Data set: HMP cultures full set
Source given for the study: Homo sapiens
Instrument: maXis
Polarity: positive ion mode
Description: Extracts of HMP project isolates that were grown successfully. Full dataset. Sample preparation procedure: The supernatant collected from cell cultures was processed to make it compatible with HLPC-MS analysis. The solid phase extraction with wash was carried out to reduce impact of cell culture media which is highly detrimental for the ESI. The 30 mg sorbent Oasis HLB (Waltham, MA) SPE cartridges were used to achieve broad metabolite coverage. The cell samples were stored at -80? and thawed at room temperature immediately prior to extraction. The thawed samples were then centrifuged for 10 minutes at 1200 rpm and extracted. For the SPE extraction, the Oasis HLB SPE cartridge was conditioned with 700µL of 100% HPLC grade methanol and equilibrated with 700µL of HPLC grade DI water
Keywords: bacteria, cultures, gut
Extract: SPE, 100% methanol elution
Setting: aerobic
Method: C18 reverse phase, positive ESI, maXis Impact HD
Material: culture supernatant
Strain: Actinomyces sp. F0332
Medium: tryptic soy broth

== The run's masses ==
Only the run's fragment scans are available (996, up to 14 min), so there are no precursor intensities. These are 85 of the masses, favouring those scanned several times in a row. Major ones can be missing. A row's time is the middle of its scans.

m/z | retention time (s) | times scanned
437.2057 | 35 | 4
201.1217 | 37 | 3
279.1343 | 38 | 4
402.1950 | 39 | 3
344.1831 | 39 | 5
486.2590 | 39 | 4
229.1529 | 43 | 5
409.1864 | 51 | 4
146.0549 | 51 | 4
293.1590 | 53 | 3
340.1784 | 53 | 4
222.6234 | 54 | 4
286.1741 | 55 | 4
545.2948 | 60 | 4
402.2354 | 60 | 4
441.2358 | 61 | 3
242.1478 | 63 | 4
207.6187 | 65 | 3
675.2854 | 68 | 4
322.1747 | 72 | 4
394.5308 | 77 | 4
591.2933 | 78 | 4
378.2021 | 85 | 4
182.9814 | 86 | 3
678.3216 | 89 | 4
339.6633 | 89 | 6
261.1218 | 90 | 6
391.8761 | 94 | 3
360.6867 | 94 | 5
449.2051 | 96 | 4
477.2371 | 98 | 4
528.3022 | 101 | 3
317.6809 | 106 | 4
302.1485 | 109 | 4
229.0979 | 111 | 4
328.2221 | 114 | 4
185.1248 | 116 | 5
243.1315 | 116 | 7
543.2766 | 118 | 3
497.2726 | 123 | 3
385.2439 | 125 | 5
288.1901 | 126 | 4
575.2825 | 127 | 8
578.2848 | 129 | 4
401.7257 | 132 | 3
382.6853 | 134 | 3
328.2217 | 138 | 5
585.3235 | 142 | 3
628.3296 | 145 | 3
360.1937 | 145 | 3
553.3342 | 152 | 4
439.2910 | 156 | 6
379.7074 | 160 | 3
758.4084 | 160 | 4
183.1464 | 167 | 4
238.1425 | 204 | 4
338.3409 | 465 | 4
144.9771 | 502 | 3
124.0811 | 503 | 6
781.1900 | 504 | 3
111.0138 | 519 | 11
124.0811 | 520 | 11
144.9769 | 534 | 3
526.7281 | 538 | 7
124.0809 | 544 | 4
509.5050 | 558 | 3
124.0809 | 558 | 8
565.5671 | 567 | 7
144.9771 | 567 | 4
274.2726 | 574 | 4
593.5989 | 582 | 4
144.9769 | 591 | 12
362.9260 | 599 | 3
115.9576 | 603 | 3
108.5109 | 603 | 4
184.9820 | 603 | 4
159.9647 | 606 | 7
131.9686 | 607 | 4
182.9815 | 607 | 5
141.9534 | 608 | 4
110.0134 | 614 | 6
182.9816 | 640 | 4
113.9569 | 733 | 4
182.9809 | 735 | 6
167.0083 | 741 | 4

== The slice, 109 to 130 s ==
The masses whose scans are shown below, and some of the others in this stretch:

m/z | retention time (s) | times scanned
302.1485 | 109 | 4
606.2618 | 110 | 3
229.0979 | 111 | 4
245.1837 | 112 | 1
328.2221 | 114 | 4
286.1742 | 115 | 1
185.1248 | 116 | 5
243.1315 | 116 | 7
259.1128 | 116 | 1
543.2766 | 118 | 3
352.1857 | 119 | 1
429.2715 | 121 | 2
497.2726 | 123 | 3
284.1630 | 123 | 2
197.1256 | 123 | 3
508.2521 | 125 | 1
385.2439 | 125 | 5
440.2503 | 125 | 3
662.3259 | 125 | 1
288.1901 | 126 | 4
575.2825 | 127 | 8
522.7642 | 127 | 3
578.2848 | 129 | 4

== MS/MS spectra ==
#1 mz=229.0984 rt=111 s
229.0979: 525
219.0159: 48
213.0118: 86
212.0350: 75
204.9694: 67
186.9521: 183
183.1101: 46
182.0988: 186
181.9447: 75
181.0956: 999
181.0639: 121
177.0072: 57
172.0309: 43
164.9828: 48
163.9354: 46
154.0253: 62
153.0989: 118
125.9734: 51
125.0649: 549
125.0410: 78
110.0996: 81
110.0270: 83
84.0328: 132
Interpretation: The ion is C10H17N2O2S+. This scan alone may not settle the call.

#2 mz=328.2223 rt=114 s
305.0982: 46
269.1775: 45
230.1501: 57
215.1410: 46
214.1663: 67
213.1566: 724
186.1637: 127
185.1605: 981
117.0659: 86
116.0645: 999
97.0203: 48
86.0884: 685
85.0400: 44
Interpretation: The ion is C16H30N3O4+. This scan alone may not settle the call. Some main peaks are unassigned, so the spectrum may be mixed.

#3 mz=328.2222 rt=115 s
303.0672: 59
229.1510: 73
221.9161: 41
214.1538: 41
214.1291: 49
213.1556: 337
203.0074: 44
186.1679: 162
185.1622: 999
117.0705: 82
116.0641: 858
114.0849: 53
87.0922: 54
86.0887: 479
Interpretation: The ion is C16H30N3O4+. This scan alone may not settle the call. Some main peaks are unassigned, so the spectrum may be mixed.

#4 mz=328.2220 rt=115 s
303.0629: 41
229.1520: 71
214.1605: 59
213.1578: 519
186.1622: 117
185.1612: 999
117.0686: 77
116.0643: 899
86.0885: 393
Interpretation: The ion is C16H30N3O4+. This scan alone may not settle the call.

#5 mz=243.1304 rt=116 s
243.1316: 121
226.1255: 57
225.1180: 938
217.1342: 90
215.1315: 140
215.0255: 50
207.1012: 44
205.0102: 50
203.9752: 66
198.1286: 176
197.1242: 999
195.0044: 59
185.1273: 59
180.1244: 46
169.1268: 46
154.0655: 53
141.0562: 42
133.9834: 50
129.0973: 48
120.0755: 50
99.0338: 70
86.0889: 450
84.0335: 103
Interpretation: Precursor loses H2O to 225.1180, CH2O2 to 197.1242. No formula scored well. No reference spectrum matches.

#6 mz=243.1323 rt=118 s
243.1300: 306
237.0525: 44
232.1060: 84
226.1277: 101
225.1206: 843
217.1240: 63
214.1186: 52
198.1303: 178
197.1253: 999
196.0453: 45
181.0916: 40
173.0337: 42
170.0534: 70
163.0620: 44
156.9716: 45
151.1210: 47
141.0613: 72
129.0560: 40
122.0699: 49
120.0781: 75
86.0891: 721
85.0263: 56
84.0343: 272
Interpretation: The ion is C11H19N2O4+. This scan alone may not settle the call.

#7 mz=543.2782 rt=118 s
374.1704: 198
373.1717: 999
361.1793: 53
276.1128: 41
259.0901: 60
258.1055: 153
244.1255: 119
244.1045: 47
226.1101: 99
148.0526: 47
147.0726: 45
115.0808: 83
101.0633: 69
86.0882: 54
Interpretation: Ion C23H39N6O9+, likely [M+H]+ of C23H38N6O9; structure open. This scan alone may not settle the call. Confidence 0.90.
Peaks:
244.1255 C5H18N5O6+
373.1717 C15H25N4O7+

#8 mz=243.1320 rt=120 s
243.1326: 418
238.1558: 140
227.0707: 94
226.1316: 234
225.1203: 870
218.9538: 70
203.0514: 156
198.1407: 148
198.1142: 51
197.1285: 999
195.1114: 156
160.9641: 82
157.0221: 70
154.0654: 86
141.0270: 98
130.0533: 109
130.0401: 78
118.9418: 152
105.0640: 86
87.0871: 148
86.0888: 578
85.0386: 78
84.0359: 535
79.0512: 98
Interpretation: The ion is C11H19N2O4+. This scan alone may not settle the call.

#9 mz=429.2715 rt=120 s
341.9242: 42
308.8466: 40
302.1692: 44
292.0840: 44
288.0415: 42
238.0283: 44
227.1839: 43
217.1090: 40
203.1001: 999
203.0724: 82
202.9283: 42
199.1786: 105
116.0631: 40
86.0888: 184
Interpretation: Ion formula probably C20H37N4O6+. This scan alone may not settle the call.

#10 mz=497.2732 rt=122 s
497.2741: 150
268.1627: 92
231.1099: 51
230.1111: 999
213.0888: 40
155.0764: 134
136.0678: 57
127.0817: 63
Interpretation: Tentatively CCC(C)C(NC(=O)C1CCCN1C(=O)CN)C(=O)N1CCCC1C(=O)NC(CC(N)=O)C(=O)O or a related isomer (C22H36N6O7, [M+H]+). Confidence 0.50. Class: Polypeptides.
Structure candidates for C22H36N6O7 [M+H]+, most likely first:
0.10 CCC(C)C(NC(=O)C1CCCN1C(=O)CN)C(=O)N1CCCC1C(=O)NC(CC(N)=O)C(=O)O
0.03 CCC(C)C(NC(=O)CNC(=O)C1CCCN1)C(=O)N1CCCC1C(=O)NC(CC(N)=O)C(=O)O (in silico)
0.87 other

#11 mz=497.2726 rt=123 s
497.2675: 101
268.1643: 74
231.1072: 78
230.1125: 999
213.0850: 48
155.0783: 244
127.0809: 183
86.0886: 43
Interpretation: Tentatively CCC(C)C(NC(=O)C1CCCN1C(=O)CN)C(=O)N1CCCC1C(=O)NC(CC(N)=O)C(=O)O or a related isomer (C22H36N6O7, [M+H]+). Confidence 0.50. Class: Polypeptides.
Peaks:
230.1125 C9H16N3O4+
231.1072 C8H15N4O4+
268.1643 C13H22N3O3+
497.2675 C22H37N6O7+ (precursor)
Structure candidates for C22H36N6O7 [M+H]+, most likely first:
0.10 CCC(C)C(NC(=O)C1CCCN1C(=O)CN)C(=O)N1CCCC1C(=O)NC(CC(N)=O)C(=O)O
0.03 CCC(C)C(NC(=O)CNC(=O)C1CCCN1)C(=O)N1CCCC1C(=O)NC(CC(N)=O)C(=O)O (in silico)
0.87 other

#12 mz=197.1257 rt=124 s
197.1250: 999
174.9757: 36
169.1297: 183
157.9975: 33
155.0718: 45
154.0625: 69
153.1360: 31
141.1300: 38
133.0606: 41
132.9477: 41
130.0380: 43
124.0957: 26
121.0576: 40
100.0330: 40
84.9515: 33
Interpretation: Ion formula probably C5H17N4O4+. Possibly formed in the source.

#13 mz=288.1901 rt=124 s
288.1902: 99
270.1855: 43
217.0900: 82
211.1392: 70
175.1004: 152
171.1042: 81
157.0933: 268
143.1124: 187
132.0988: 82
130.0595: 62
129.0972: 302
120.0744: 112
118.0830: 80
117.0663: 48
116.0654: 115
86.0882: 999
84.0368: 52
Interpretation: Ion formula probably C13H26N3O4+. This scan alone may not settle the call. Some main peaks are unassigned, so the spectrum may be mixed.

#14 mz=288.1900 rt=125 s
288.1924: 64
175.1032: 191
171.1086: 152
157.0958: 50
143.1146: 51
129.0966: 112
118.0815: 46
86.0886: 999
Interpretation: Ion formula probably C13H26N3O4+. This scan alone may not settle the call. Some main peaks are unassigned, so the spectrum may be mixed.

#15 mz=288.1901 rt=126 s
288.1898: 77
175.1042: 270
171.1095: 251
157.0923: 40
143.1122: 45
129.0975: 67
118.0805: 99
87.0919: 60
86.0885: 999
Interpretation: Ion formula probably C13H26N3O4+. This scan alone may not settle the call. Some main peaks are unassigned, so the spectrum may be mixed.

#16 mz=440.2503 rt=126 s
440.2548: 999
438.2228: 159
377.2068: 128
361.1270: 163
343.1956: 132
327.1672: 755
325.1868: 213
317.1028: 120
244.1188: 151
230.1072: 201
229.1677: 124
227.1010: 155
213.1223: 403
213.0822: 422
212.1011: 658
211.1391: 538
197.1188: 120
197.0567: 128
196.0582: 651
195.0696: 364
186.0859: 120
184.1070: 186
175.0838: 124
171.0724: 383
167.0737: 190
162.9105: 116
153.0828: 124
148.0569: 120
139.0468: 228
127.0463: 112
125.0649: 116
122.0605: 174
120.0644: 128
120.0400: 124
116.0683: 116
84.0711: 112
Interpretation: Low-mass fragments fit 122.0605 C7H8NO+, 120.0644 C4H10NO3+. No formula scored well. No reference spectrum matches.

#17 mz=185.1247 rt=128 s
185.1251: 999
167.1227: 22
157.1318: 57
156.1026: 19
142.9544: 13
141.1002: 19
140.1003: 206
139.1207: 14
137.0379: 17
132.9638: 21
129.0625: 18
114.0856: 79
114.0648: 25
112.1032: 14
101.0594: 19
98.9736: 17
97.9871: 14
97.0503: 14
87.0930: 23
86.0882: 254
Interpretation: Low-mass fragments fit 114.0648 C4H8N3O+. No formula scored well. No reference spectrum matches.

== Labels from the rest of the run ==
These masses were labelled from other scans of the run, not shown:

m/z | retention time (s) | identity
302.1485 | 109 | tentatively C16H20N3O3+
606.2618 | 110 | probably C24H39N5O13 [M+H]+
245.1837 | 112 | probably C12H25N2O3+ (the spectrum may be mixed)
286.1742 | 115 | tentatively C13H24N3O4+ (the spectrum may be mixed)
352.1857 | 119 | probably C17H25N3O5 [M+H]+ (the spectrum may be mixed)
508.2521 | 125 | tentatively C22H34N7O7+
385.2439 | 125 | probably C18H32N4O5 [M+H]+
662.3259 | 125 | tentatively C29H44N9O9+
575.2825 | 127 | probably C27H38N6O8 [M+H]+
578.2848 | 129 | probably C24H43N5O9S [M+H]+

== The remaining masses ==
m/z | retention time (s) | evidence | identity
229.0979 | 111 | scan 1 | probably C10H17N2O2S+
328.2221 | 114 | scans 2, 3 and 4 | probably C16H30N3O4+ (the spectrum may be mixed)
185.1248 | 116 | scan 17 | unknown
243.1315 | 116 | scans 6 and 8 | probably C11H19N2O4+
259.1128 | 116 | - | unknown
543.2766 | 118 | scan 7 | probably C23H38N6O9 [M+H]+
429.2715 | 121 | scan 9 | tentatively C20H37N4O6+
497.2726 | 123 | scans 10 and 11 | tentatively CCC(C)C(NC(=O)C1CCCN1C(=O)CN)C(=O)N1CCCC1C(=O)NC(CC(N)=O)C(=O)O or an isomer, C22H36N6O7 [M+H]+
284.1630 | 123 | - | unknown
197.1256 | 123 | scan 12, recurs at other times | tentatively C5H17N4O4+ (perhaps background, or a peak's tail)
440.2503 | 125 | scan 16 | unknown
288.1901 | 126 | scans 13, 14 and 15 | tentatively C13H26N3O4+ (the spectrum may be mixed)
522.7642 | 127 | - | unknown